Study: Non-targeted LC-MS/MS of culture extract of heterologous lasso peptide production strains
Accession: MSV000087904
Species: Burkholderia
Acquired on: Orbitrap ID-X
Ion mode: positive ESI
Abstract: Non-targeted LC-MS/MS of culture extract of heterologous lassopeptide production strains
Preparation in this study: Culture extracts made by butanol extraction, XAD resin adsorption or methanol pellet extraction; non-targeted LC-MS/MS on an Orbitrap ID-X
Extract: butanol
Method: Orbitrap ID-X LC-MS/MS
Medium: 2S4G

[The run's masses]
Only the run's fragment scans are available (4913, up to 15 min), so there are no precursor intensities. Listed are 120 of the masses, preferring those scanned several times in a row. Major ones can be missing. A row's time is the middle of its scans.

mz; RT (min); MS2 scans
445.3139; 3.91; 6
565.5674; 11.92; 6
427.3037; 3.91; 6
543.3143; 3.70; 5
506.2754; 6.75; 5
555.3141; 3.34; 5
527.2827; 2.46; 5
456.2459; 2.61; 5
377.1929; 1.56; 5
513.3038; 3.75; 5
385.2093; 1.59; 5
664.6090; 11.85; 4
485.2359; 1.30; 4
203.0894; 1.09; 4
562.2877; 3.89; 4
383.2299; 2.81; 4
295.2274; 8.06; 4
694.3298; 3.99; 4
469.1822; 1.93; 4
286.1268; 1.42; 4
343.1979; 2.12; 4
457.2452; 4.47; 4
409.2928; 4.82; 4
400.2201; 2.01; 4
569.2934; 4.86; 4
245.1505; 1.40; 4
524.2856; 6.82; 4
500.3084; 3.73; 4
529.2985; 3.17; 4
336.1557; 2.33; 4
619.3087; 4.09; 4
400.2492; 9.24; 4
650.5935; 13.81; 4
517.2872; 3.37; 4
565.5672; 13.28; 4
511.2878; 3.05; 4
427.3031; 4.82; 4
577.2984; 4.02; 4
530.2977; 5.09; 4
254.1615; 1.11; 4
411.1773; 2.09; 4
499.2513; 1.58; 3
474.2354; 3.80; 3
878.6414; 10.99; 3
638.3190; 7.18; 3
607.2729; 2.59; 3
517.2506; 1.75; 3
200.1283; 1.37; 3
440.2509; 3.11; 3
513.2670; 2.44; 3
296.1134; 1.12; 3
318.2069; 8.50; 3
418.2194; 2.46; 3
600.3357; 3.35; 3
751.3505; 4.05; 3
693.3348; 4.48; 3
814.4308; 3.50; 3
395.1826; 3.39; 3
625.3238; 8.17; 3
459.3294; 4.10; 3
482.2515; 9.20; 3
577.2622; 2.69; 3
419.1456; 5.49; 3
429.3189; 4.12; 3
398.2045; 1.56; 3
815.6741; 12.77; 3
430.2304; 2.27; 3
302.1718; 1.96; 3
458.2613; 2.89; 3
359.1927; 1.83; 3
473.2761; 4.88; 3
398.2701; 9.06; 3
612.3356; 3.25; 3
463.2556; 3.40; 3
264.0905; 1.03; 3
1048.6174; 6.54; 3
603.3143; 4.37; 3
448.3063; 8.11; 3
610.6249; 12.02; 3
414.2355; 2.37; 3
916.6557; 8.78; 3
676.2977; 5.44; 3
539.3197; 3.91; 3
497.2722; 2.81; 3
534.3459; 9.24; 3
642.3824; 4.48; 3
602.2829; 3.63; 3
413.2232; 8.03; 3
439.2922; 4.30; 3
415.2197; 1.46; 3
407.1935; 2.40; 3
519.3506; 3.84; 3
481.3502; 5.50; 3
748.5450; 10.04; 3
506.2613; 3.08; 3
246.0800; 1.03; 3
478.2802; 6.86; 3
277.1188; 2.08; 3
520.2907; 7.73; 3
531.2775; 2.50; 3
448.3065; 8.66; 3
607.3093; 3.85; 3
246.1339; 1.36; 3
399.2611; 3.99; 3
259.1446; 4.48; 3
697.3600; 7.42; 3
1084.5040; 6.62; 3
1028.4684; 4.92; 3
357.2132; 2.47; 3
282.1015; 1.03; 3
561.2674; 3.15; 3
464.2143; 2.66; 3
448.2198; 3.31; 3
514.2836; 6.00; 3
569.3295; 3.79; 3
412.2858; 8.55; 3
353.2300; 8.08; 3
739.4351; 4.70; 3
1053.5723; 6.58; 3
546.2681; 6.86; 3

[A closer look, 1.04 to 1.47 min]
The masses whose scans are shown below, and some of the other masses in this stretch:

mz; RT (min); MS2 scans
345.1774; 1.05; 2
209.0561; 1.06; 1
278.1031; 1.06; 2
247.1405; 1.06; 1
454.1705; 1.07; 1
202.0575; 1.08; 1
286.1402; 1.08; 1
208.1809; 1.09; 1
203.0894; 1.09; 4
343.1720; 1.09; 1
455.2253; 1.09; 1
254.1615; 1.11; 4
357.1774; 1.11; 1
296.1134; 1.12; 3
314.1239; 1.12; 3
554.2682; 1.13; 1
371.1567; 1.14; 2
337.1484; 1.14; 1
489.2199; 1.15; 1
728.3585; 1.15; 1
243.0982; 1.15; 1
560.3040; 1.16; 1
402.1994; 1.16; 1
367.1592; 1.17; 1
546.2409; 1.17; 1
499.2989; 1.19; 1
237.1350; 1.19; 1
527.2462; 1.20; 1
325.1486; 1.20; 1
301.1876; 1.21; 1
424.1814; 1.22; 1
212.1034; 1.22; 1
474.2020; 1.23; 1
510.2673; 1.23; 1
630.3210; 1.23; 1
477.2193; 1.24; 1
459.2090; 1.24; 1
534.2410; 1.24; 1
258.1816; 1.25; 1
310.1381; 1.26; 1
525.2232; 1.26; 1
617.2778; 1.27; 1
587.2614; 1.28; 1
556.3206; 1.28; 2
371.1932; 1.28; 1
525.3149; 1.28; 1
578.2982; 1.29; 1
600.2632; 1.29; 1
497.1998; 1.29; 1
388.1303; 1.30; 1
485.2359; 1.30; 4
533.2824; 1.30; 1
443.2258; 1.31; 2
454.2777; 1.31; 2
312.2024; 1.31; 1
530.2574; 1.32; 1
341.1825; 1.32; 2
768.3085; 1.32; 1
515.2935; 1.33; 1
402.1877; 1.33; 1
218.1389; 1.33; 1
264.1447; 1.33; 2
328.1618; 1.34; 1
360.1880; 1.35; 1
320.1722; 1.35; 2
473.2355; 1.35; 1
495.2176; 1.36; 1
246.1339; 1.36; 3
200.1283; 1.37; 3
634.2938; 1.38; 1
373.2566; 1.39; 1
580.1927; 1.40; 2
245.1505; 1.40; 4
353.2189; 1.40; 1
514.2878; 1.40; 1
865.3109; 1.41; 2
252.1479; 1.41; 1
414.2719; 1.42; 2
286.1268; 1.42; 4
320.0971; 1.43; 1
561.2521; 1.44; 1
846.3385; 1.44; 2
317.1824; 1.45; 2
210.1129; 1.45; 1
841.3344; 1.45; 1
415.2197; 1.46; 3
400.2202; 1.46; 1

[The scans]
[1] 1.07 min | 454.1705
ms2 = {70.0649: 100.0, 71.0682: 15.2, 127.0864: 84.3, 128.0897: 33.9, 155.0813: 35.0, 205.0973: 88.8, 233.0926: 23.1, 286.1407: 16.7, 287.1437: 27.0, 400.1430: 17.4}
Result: Small ions: 155.0813 C7H11N2O2+, 127.0864 C6H11N2O+, 70.0649 C4H8N+. Possible markers: 70.0649 (proline immonium).

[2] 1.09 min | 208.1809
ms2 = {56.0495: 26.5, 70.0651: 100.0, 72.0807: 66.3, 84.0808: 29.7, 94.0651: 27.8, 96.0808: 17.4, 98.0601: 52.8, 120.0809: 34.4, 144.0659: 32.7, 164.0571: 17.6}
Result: Ion formula C12H22N3+; adduct and structure open. Estimated probability 0.99.
Assigned peaks:
56.0495 C3H6N+ (loss of C9H16N2)
70.0651 C4H8N+ (loss of C8H14N2)
72.0807 C4H10N+ (loss of C8H12N2)
84.0808 C5H10N+ (loss of C7H12N2)
94.0651 C6H8N+ (loss of C6H14N2)
96.0808 C6H10N+ (loss of C6H12N2)
120.0809 C8H10N+ (loss of C4H12N2)

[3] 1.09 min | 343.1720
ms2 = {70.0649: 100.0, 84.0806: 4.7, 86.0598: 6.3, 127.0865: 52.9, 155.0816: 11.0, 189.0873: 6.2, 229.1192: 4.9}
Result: Small ions: 127.0865 C6H11N2O+, 86.0598 C4H8NO+, 70.0649 C4H8N+. Possible markers: 70.0649 (proline immonium). Ranked ion formulas (unconfirmed): C12H27N2O9+, score 0.11; C13H23N6O5+, score 0.09.

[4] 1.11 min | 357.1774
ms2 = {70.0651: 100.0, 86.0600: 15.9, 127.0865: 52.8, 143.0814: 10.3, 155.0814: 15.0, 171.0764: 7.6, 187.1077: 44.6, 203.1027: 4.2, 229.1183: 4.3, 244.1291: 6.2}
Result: Likely formula C15H24N4O6 ([M+H]+, ion C15H25N4O6+). Estimated probability 0.97.
Possible structures for C15H24N4O6 [M+H]+ (probability):
CC(NC(=O)C1CCCN1C(=O)CNC(=O)C1CC(O)CN1)C(=O)O (in silico): 0.18
not listed: 0.82
Assigned peaks:
70.0651 C4H8N+
86.0600 C4H8NO+
127.0865 C6H11N2O+
143.0814 C6H11N2O2+
155.0814 C7H11N2O2+
171.0764 C7H11N2O3+ (loss of C8H14N2O3)
187.1077 C8H15N2O3+ (loss of C7H10N2O3)
203.1027 C8H15N2O4+ (loss of C7H10N2O2)
229.1183 C10H17N2O4+ (loss of C5H8N2O2)
244.1291 C10H18N3O4+ (loss of C5H7NO2)

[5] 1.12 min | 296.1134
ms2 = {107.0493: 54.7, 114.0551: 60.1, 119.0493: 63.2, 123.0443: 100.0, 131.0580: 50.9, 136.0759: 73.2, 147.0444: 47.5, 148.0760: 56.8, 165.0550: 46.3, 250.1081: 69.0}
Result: Ion formula C14H18NO6+; adduct and structure open. Estimated probability 0.99. Likely class: Carboxylic acids and derivatives.
Assigned peaks:
107.0493 C7H7O+ (loss of C7H11NO5)
114.0551 C5H8NO2+ (loss of C9H10O4)
119.0493 C8H7O+ (loss of C6H11NO5)
123.0443 C7H7O2+ (loss of C7H11NO4)
136.0759 C8H10NO+ (loss of C6H8O5)
147.0444 C9H7O2+ (loss of C5H11NO4)
148.0760 C9H10NO+ (loss of C5H8O5)
165.0550 C9H9O3+ (loss of C5H9NO3)
250.1081 C13H16NO4+ (loss of CH2O2)

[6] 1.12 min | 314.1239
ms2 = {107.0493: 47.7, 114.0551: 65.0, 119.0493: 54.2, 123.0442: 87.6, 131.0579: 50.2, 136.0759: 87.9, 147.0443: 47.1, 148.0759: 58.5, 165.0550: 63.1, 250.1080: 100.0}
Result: Likely formula C14H19NO7 ([M+H]+, ion C14H20NO7+). Estimated probability 0.98. Likely class: Carboxylic acids and derivatives.
Possible structures for C14H19NO7 [M+H]+ (probability):
O=C(O)C(Cc1ccc(O)cc1)NCC1(O)OCC(O)C1O (in silico): 0.14
O=C(O)C(Cc1ccc(O)cc1)NCC(=O)C(O)C(O)CO (in silico): 0.07
not listed: 0.79
Assigned peaks:
107.0493 C7H7O+
114.0551 C5H8NO2+
119.0493 C8H7O+ (loss of C6H13NO6)
123.0442 C7H7O2+ (loss of C7H13NO5)
136.0759 C8H10NO+ (loss of C6H10O6)
147.0443 C9H7O2+ (loss of C5H13NO5)
148.0759 C9H10NO+ (loss of C5H10O6)
165.0550 C9H9O3+ (loss of C5H11NO4)
250.1080 C13H16NO4+ (loss of CH2O2 + H2O)

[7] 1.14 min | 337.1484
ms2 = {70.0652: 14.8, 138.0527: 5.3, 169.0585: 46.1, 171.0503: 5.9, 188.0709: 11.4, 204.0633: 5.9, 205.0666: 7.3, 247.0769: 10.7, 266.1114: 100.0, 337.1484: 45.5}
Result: Likely formula C13H22N4O5 ([M+Na]+, ion C13H22N4NaO5+). Estimated probability 0.93. Likely class: Polypeptides.
Possible structures for C13H22N4O5 [M+Na]+ (probability):
CC(NC(=O)C1CCCN1C(=O)C(C)NC(=O)CN)C(=O)O: 0.20
CC(N)C(=O)NCC(=O)N1CCCC1C(=O)NC(C)C(=O)O (in silico): 0.03
not listed: 0.77
Assigned peaks:
70.0652 C4H8N+
138.0527 C5H9NNaO2+ (loss of C8H13N3O3)
169.0585 C5H10N2NaO3+ (loss of C8H12N2O2)
188.0709 C11H10NO2+
204.0633 C9H11NNaO3+ (loss of C4H11N3O2)
266.1114 C10H17N3NaO4+ (loss of C3H5NO)
337.1484 C13H22N4NaO5+ precursor

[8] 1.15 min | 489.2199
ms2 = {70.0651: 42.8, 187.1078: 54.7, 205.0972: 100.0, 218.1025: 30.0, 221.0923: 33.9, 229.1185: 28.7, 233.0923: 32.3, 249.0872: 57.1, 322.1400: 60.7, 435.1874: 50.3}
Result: Losses from the precursor: 3 H2O to 435.1874. Small ions: 70.0651 C4H8N+. Possible markers: 70.0651 (proline immonium). Ranked ion formulas (unconfirmed): C20H33N4O10+, score 0.29.

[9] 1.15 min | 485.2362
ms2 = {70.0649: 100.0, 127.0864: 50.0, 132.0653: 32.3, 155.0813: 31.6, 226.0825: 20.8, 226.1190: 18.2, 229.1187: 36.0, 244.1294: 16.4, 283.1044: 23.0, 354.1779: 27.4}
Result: Likely formula C20H32N6O8 ([M+H]+, ion C20H33N6O8+). Estimated probability 0.92.
Assigned peaks:
70.0649 C4H8N+
127.0864 C6H11N2O+
132.0653 C5H10NO3+
155.0813 C7H11N2O2+
226.0825 C9H12N3O4+
226.1190 C10H16N3O3+
229.1187 C10H17N2O4+
244.1294 C10H18N3O4+
283.1044 C11H15N4O5+
354.1779 C15H24N5O5+ (loss of C5H9NO3)

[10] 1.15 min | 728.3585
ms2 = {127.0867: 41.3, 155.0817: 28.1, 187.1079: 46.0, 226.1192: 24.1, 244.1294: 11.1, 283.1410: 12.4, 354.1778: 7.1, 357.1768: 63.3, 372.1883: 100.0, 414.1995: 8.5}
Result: Small ions: 155.0817 C7H11N2O2+, 127.0867 C6H11N2O+.

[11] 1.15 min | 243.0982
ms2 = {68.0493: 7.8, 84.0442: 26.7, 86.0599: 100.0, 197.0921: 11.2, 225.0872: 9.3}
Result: Likely formula C10H14N2O5 ([M+H]+, ion C10H15N2O5+). Estimated probability 0.96. Likely class: Carboxylic acids and derivatives.
Possible structures for C10H14N2O5 [M+H]+ (probability):
O=C(O)CCC1NC(=O)C2CC(O)CN2C1=O (in silico): 0.20
not listed: 0.80
Assigned peaks:
68.0493 C4H6N+ (loss of C6H9NO5)
84.0442 C4H6NO+ (loss of C6H9NO4)
86.0599 C4H8NO+ (loss of C6H7NO4)
197.0921 C9H13N2O3+ (loss of CH2O2)
225.0872 C10H13N2O4+ (loss of H2O)

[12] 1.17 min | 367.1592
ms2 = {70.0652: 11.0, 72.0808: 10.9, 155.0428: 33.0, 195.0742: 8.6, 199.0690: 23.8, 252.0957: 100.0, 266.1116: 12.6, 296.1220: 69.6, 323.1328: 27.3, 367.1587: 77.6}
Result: Likely formula C14H24N4O6 ([M+Na]+, ion C14H24N4NaO6+). Estimated probability 0.95. Likely class: Polypeptides.
Possible structures for C14H24N4O6 [M+Na]+ (probability):
CC(NC(=O)C1CCCN1C(=O)C(NC(=O)CN)C(C)O)C(=O)O (in silico): 0.08
CC(NC(=O)C1CCCN1C(=O)CNC(=O)C(N)C(C)O)C(=O)O (in silico): 0.05
not listed: 0.87
Assigned peaks:
70.0652 C4H8N+
72.0808 C4H10N+
155.0428 C4H8N2NaO3+
195.0742 C7H12N2NaO3+ (loss of C7H12N2O3)
199.0690 C6H12N2NaO4+ (loss of C8H12N2O2)
252.0957 C9H15N3NaO4+ (loss of C5H9NO2)
266.1116 C10H17N3NaO4+ (loss of C4H7NO2)
296.1220 C11H19N3NaO5+ (loss of C3H5NO)
323.1328 C12H20N4NaO5+ (loss of C2H4O)
367.1587 C14H24N4NaO6+ precursor

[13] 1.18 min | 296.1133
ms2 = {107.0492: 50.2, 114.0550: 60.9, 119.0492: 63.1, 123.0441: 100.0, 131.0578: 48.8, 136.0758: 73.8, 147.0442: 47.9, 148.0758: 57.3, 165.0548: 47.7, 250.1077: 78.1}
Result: Elutes with scan 6, and together they fit one molecule, C14H19NO7, as [M+H]+ there and [M+H-H2O]+ here. So this ion is probably C14H18NO6+.
Assigned peaks:
107.0492 C7H7O+ (loss of C7H11NO5)
114.0550 C5H8NO2+ (loss of C9H10O4)
119.0492 C8H7O+ (loss of C6H11NO5)
123.0441 C7H7O2+ (loss of C7H11NO4)
136.0758 C8H10NO+ (loss of C6H8O5)
147.0442 C9H7O2+ (loss of C5H11NO4)
148.0758 C9H10NO+ (loss of C5H8O5)
165.0548 C9H9O3+ (loss of C5H9NO3)
250.1077 C13H16NO4+ (loss of CH2O2)

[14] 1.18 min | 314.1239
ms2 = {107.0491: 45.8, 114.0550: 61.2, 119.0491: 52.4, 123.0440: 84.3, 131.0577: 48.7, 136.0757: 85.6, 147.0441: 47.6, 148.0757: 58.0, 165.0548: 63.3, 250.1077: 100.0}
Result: Likely formula C14H19NO7 ([M+H]+, ion C14H20NO7+). Estimated probability 0.98. Likely class: Carboxylic acids and derivatives.
Possible structures for C14H19NO7 [M+H]+ (probability):
O=C(O)C(Cc1ccc(O)cc1)NCC1(O)OCC(O)C1O (in silico): 0.14
O=C(O)C(Cc1ccc(O)cc1)NCC(=O)C(O)C(O)CO (in silico): 0.07
not listed: 0.79
Assigned peaks:
107.0491 C7H7O+
114.0550 C5H8NO2+
119.0491 C8H7O+ (loss of C6H13NO6)
123.0440 C7H7O2+ (loss of C7H13NO5)
136.0757 C8H10NO+ (loss of C6H10O6)
147.0441 C9H7O2+ (loss of C5H13NO5)
148.0757 C9H10NO+ (loss of C5H10O6)
165.0548 C9H9O3+ (loss of C5H11NO4)
250.1077 C13H16NO4+ (loss of CH2O2 + H2O)

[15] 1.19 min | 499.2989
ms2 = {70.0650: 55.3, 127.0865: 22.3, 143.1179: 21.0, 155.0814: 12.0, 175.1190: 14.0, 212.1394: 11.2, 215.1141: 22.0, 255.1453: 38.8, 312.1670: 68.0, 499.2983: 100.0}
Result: Likely formula C21H38N8O6 ([M+H]+, ion C21H39N8O6+). Estimated probability 1.00. Likely class: Polypeptides.
Assigned peaks:
70.0650 C4H8N+
127.0865 C6H11N2O+
143.1179 C7H15N2O+
155.0814 C7H11N2O2+
175.1190 C6H15N4O2+
212.1394 C10H18N3O2+
215.1141 C8H15N4O3+
255.1453 C11H19N4O3+
312.1670 C13H22N5O4+ (loss of C8H17N3O2)
499.2983 C21H39N8O6+ precursor

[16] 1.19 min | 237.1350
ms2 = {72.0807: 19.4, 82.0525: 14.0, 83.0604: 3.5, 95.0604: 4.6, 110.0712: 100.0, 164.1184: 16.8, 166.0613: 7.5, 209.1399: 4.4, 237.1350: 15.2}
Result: Ion formula C11H17N4O2+; adduct and structure open. Estimated probability 1.00. Likely class: Carboxylic acids and derivatives.
Assigned peaks:
72.0807 C4H10N+ (loss of C7H7N3O2)
95.0604 C5H7N2+ (loss of C6H10N2O2)
110.0712 C5H8N3+ (loss of C6H9NO2)
164.1184 C9H14N3+ (loss of C2H3NO2)
166.0613 C7H8N3O2+ (loss of C4H9N)
209.1399 C10H17N4O+ (loss of CO)
237.1350 C11H17N4O2+ precursor

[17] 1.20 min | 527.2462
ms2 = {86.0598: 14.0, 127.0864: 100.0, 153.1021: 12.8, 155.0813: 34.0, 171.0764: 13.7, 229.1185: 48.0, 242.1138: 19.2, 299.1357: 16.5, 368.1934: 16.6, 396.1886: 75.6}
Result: Likely formula C22H34N6O9 ([M+H]+, ion C22H35N6O9+). Estimated probability 0.96. Likely class: Polypeptides.
Possible structures for C22H34N6O9 [M+H]+ (probability):
NCC(=O)N1CCCC1C(=O)NC(CO)C(=O)NCC(=O)N1CCCC1C(=O)N1CC(O)CC1C(=O)O (in silico): 0.11
not listed: 0.89
Assigned peaks:
86.0598 C4H8NO+
127.0864 C6H11N2O+
153.1021 C8H13N2O+
155.0813 C7H11N2O2+
171.0764 C7H11N2O3+
229.1185 C10H17N2O4+
242.1138 C10H16N3O4+
299.1357 C12H19N4O5+
368.1934 C16H26N5O5+ (loss of C6H9NO4)
396.1886 C17H26N5O6+ (loss of C5H9NO3)

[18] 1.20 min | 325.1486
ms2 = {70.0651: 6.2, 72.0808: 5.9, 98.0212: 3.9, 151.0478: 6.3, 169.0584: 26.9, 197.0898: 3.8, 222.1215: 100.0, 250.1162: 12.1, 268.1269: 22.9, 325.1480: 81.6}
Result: Likely formula C12H22N4O5 ([M+Na]+, ion C12H22N4NaO5+). Estimated probability 1.00. Likely class: Polypeptides.
Assigned peaks:
70.0651 C4H8N+
72.0808 C4H10N+
151.0478 C5H8N2NaO2+ (loss of C7H14N2O3)
169.0584 C5H10N2NaO3+ (loss of C7H12N2O2)
222.1215 C9H17N3NaO2+ (loss of C3H5NO3)
250.1162 C10H17N3NaO3+ (loss of C2H5NO2)
268.1269 C10H19N3NaO4+ (loss of C2H3NO)
325.1480 C12H22N4NaO5+ precursor

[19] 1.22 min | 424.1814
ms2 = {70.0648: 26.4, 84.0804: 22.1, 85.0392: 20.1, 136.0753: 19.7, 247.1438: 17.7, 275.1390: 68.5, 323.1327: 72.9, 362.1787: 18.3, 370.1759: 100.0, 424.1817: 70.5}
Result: Likely formula C16H27N5O7 ([M+Na]+, ion C16H27N5NaO7+). This ion alone may not settle the call. Estimated probability 0.73.
Assigned peaks:
70.0648 C4H8N+
84.0804 C5H10N+
85.0392 C3H5N2O+
136.0753 C8H10NO+
247.1438 C14H19N2O2+ (loss of C2H8N3NaO5)
275.1390 C15H19N2O3+
323.1327 C12H20N4NaO5+ (loss of C4H7NO2)
362.1787 C15H25N5NaO4+ (loss of CH2O3)
424.1817 C16H27N5NaO7+ precursor

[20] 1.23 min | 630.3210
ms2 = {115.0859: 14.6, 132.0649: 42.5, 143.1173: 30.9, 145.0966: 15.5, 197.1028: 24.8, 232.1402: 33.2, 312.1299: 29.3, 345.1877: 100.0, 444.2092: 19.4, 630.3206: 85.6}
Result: Small ions: 145.0966 C6H13N2O2+, 132.0649 C5H10NO3+.

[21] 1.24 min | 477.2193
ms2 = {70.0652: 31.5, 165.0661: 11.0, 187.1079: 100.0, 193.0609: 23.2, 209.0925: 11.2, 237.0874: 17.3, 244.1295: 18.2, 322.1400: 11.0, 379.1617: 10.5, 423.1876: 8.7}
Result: Ranked ion formulas (unconfirmed): C19H33N4O10+, score 0.61. If right, neutral C19H32N4O10, [M+H]+. Assuming C19H33N4O10+: fragment formulas: 423.1876 C19H27N4O7+, 379.1617 C17H23N4O6+, 244.1295 C10H18N3O4+, 237.0874 C11H13N2O4+, 209.0925 C10H13N2O3+, 193.0609 C9H9N2O3+, 187.1079 C8H15N2O3+, 165.0661 C8H9N2O2+, 70.0652 C4H8N+.

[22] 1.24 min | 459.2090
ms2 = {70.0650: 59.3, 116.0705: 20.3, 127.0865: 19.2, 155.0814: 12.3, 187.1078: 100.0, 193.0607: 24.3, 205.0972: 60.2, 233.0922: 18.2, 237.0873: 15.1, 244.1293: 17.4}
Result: Small ions: 155.0814 C7H11N2O2+, 127.0865 C6H11N2O+, 116.0705 C5H10NO2+, 70.0650 C4H8N+. Possible markers: 70.0650 (proline immonium). Ranked ion formulas (unconfirmed): C19H31N4O9+, score 0.41.

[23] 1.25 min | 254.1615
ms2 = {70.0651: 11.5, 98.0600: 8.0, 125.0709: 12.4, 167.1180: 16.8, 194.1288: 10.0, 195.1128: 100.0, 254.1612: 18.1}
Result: Ion formula C11H20N5O2+; adduct and structure open. Estimated probability 1.00. Likely class: Carboxylic acids and derivatives.
Assigned peaks:
70.0651 C4H8N+ (loss of C7H12N4O2)
98.0600 C5H8NO+ (loss of C6H12N4O)
125.0709 C6H9N2O+ (loss of C5H11N3O)
167.1180 C9H15N2O+ (loss of C2H5N3O)
194.1288 C10H16N3O+ (loss of CH4N2O)
195.1128 C10H15N2O2+ (loss of CH5N3)
254.1612 C11H20N5O2+ precursor

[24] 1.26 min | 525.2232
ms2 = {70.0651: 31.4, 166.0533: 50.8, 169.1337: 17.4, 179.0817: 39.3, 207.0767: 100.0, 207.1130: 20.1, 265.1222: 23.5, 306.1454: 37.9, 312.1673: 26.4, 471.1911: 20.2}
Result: Losses from the precursor: 3 H2O to 471.1911. Small ions: 169.1337 C9H17N2O+, 70.0651 C4H8N+. Possible markers: 70.0651 (proline immonium).

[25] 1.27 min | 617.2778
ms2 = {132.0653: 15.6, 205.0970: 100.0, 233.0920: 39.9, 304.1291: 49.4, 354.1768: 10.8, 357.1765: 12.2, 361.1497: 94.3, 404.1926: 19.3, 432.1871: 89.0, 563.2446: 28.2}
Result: Losses from the precursor: 3 H2O to 563.2446. Small ions: 132.0653 C5H10NO3+.

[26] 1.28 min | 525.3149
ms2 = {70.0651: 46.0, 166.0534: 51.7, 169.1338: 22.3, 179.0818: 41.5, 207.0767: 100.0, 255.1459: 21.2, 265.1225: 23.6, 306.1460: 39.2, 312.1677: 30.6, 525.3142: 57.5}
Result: Best ion formula, uncertain: C23H41N8O6+. Estimated probability 0.58.
Possible structures for C23H40N8O6 [M+H]+ (probability):
VPGPR Enterostatin, CC(C)C(N)C(=O)N1CCCC1C(=O)NCC(=O)N1CCCC1C(=O)NC(CCCN=C(N)N)C(=O)O: 0.43
not listed: 0.57
Assigned peaks:
70.0651 C4H8N+
166.0534 C11H6N2+•
169.1338 C9H17N2O+
179.0818 C9H11N2O2+
207.0767 C10H11N2O3+
255.1459 C11H19N4O3+
312.1677 C13H22N5O4+
525.3142 C23H41N8O6+ precursor

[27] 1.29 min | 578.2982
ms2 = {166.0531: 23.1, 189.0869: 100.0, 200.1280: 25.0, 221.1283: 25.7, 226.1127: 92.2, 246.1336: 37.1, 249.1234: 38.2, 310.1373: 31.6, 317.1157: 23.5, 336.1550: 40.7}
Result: Not annotated.

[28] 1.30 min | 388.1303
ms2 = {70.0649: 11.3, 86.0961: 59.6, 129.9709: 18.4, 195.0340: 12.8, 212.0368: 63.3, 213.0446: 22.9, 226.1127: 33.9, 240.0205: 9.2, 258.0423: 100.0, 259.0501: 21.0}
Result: Small ions: 86.0961 C5H12N+, 70.0649 C4H8N+. Possible markers: 86.0961 (leucine or isoleucine immonium).

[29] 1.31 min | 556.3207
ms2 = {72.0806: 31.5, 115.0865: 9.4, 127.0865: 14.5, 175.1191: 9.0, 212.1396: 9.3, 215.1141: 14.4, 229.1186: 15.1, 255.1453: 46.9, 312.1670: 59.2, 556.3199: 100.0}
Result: Likely formula C23H41N9O7 ([M+H]+, ion C23H42N9O7+). Estimated probability 0.99. Likely class: Polypeptides.
Assigned peaks:
72.0806 C4H10N+
115.0865 C5H11N2O+
127.0865 C6H11N2O+
175.1191 C6H15N4O2+
212.1396 C10H18N3O2+
215.1141 C8H15N4O3+
229.1186 C10H17N2O4+
255.1453 C11H19N4O3+
312.1670 C13H22N5O4+
556.3199 C23H42N9O7+ precursor

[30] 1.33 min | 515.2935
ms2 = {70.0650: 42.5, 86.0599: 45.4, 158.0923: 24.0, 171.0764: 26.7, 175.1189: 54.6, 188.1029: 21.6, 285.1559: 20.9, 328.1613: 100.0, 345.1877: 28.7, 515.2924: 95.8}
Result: Likely formula C21H38N8O7 ([M+H]+, ion C21H39N8O7+). Estimated probability 1.00.
Assigned peaks:
70.0650 C4H8N+
86.0599 C4H8NO+
158.0923 C6H12N3O2+
171.0764 C7H11N2O3+
175.1189 C6H15N4O2+
188.1029 C7H14N3O3+
285.1559 C12H21N4O4+
328.1613 C13H22N5O5+ (loss of C8H17N3O2)
345.1877 C13H25N6O5+ (loss of C8H14N2O2)
515.2924 C21H39N8O7+ precursor

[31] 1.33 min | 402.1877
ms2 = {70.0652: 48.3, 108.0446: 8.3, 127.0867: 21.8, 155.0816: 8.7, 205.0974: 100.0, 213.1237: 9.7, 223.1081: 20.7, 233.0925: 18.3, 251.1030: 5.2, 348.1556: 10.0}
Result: Losses from the precursor: 3 H2O to 348.1556. Ranked ion formulas (unconfirmed): C17H28N3O8+, score 0.55. If right, neutral C17H27N3O8, [M+H]+. Assuming C17H28N3O8+: peaks explained: 348.1556 C17H22N3O5+, 251.1030 C12H15N2O4+, 223.1081 C11H15N2O3+, 213.1237 C10H17N2O3+, 205.0974 C11H13N2O2+, 155.0816 C7H11N2O2+, 127.0867 C6H11N2O+, 108.0446 C6H6NO+, 70.0652 C4H8N+.

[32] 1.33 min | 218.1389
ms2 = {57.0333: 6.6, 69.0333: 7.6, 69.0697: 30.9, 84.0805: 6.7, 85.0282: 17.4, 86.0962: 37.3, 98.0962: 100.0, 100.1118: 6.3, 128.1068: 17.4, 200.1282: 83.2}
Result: Ion formula C10H20NO4+; adduct and structure open. Estimated probability 1.00.
Assigned peaks:
57.0333 C3H5O+ (loss of C7H15NO3)
69.0333 C4H5O+ (loss of C6H15NO3)
69.0697 C5H9+ (loss of C5H11NO4)
84.0805 C5H10N+ (loss of C5H10O4)
85.0282 C4H5O2+ (loss of C6H15NO2)
86.0962 C5H12N+ (loss of C5H8O4)
98.0962 C6H12N+ (loss of C4H8O4)
100.1118 C6H14N+ (loss of C4H6O4)
128.1068 C7H14NO+ (loss of C3H6O3)
200.1282 C10H18NO3+ (loss of H2O)

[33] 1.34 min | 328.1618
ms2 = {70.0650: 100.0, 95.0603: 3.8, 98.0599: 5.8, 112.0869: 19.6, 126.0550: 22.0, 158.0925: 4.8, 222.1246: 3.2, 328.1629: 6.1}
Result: Likely formula C13H21N5O5 ([M+H]+, ion C13H22N5O5+). Estimated probability 0.92. Likely class: Carboxylic acids and derivatives.
Possible structures for C13H21N5O5 [M+H]+ (probability):
N=C(N)NCCCC(N)C(=O)NC(C(=O)O)C1(O)CC=CC1=O: 0.35
not listed: 0.65
Assigned peaks:
70.0650 C4H8N+
98.0599 C5H8NO+
112.0869 C5H10N3+
126.0550 C6H8NO2+
158.0925 C6H12N3O2+ (loss of C7H10N2O3)
328.1629 C13H22N5O5+ precursor

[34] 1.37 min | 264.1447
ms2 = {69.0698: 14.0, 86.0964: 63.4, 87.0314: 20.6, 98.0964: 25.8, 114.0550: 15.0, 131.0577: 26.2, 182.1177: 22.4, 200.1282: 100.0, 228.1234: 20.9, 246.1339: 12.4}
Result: Level 3: related to the [M+H]+ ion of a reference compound, CC(C)(C)C(N)C(=O)OCC(=O)C(O)C(O)C(O)CO, with -CH2O (-30.0106 Da). Ion C11H22NO6+, neutral C11H21NO6. The link is tentative.
Assigned peaks:
69.0698 C5H9+ (loss of C6H13NO6)
86.0964 C5H12N+ (loss of C6H10O6)
98.0964 C6H12N+ (loss of C5H10O6)
182.1177 C10H16NO2+
200.1282 C10H18NO3+ (loss of CH2O2 + H2O)
228.1234 C11H18NO4+ (loss of 2 H2O)
246.1339 C11H20NO5+ (loss of H2O)

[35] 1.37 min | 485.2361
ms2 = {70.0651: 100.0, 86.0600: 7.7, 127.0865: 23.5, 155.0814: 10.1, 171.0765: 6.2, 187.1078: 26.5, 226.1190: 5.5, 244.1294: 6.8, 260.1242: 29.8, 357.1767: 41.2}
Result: Likely formula C20H32N6O8 ([M+H]+, ion C20H33N6O8+). Estimated probability 0.94. Likely class: Polypeptides.
Assigned peaks:
70.0651 C4H8N+
86.0600 C4H8NO+
127.0865 C6H11N2O+
155.0814 C7H11N2O2+
171.0765 C7H11N2O3+
187.1078 C8H15N2O3+
226.1190 C10H16N3O3+
244.1294 C10H18N3O4+
260.1242 C10H18N3O5+
357.1767 C15H25N4O6+ (loss of C5H8N2O2)

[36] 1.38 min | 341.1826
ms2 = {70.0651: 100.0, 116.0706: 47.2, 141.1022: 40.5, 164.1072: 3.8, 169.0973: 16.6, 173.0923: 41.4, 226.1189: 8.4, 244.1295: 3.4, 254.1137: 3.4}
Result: Likely formula C15H24N4O5 ([M+H]+, ion C15H25N4O5+). Estimated probability 1.00. Likely class: Polypeptides.
Possible structures for C15H24N4O5 [M+H]+ (probability):
CC(NC(=O)C1CCCN1)C(=O)NCC(=O)N1CCCC1C(=O)O (in silico): 0.23
not listed: 0.77
Assigned peaks:
70.0651 C4H8N+
116.0706 C5H10NO2+
141.1022 C7H13N2O+
169.0973 C8H13N2O2+ (loss of C7H12N2O3)
173.0923 C7H13N2O3+ (loss of C8H12N2O2)
226.1189 C10H16N3O3+ (loss of C5H9NO2)

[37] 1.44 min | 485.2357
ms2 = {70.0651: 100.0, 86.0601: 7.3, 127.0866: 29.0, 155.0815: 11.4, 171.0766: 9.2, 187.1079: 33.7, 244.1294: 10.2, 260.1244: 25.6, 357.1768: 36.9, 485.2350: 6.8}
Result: Likely formula C20H32N6O8 ([M+H]+, ion C20H33N6O8+). Estimated probability 0.94. Likely class: Polypeptides.
Assigned peaks:
70.0651 C4H8N+
86.0601 C4H8NO+
127.0866 C6H11N2O+
155.0815 C7H11N2O2+
171.0766 C7H11N2O3+
187.1079 C8H15N2O3+
244.1294 C10H18N3O4+
260.1244 C10H18N3O5+
357.1768 C15H25N4O6+ (loss of C5H8N2O2)
485.2350 C20H33N6O8+ precursor

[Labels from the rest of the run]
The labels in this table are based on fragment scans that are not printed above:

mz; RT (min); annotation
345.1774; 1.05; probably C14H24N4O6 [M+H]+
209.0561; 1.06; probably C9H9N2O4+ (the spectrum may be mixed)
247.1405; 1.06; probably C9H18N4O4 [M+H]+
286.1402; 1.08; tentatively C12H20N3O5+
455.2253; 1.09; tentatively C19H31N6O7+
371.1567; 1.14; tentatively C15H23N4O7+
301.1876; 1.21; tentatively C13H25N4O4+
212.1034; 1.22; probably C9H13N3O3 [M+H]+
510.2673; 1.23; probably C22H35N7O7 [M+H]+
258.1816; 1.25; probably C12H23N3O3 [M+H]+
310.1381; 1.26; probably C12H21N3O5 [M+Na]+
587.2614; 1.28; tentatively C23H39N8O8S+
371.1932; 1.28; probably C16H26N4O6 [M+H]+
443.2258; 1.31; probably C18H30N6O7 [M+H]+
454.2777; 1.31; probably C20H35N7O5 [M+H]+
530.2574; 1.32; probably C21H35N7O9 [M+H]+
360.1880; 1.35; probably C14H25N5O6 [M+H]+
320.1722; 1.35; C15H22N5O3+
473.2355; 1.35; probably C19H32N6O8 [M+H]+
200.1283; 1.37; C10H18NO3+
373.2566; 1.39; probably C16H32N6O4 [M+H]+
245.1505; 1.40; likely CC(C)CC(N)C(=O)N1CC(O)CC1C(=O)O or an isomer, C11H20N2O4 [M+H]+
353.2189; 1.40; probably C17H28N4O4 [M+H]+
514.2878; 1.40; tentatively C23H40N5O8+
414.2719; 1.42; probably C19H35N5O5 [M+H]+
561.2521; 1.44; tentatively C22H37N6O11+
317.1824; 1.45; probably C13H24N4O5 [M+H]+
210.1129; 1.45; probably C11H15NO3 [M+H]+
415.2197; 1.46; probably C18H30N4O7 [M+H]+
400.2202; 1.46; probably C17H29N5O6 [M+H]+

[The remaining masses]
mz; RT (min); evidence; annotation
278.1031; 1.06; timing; probably [M+H-2H2O]+ of the molecule that gives 314.1239 (C14H19NO7)
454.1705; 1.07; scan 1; unlabelled
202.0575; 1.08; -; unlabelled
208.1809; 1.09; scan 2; C12H22N3+
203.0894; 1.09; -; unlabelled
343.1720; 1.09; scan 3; unlabelled
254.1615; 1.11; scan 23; C11H20N5O2+
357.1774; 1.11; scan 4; probably C15H24N4O6 [M+H]+
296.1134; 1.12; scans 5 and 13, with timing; probably [M+H-H2O]+ of the molecule that gives 314.1239 (C14H19NO7)
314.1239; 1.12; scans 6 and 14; probably C14H19NO7 [M+H]+
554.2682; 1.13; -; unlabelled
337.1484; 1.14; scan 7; probably C13H22N4O5 [M+Na]+
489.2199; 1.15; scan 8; unlabelled
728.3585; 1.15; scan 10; unlabelled
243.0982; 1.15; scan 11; probably C10H14N2O5 [M+H]+
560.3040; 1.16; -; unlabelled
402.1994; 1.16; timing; probably [M+H]+ of the molecule that gives 424.1814 (C16H27N5O7)
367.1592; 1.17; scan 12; probably C14H24N4O6 [M+Na]+
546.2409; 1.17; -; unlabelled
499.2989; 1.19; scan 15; probably C21H38N8O6 [M+H]+
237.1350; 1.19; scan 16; C11H17N4O2+
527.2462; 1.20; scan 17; probably C22H34N6O9 [M+H]+
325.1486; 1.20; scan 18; probably C12H22N4O5 [M+Na]+
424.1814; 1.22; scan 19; probably C16H27N5O7 [M+Na]+
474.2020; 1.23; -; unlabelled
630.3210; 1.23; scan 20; unlabelled
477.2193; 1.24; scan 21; unlabelled
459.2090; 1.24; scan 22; unlabelled
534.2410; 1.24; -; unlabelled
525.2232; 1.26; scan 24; unlabelled
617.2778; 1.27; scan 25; unlabelled
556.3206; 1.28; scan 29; probably C23H41N9O7 [M+H]+
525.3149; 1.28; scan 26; tentatively C23H41N8O6+
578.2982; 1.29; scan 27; unlabelled
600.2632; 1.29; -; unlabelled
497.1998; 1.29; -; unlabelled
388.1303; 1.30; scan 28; unlabelled
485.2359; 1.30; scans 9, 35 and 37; probably C20H32N6O8 [M+H]+
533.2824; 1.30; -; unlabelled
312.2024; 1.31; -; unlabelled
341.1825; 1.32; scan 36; probably C15H24N4O5 [M+H]+
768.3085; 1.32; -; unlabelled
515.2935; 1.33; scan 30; probably C21H38N8O7 [M+H]+
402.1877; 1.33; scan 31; unlabelled
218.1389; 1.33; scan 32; C10H20NO4+
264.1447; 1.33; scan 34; probably C11H21NO6 [M+H]+
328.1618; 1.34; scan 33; probably C13H21N5O5 [M+H]+
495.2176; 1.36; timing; probably [M+Na]+ of the molecule that gives 473.2355 (C19H32N6O8)
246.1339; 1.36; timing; probably [M+H-H2O]+ of the molecule that gives 264.1447 (C11H21NO6)
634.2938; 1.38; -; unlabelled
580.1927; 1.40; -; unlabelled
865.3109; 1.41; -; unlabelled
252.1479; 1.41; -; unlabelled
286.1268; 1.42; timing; probably [M+Na]+ of the molecule that gives 264.1447 (C11H21NO6)
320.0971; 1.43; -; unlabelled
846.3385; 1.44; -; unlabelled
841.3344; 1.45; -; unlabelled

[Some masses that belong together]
- At 1.12 min, 3 masses probably come from one molecule, C14H19NO7: 314.1239 [M+H]+, 296.1134 [M+H-H2O]+ and 278.1031 [M+H-2H2O]+.
- At 1.22 min, 2 masses probably come from one molecule, C16H27N5O7: 424.1814 [M+Na]+ and 402.1994 [M+H]+.
- At 1.33 min, 3 masses probably come from one molecule, C11H21NO6: 264.1447 [M+H]+, 286.1268 [M+Na]+ and 246.1339 [M+H-H2O]+.
- At 1.35 min, 2 masses probably come from one molecule, C19H32N6O8: 473.2355 [M+H]+ and 495.2176 [M+Na]+.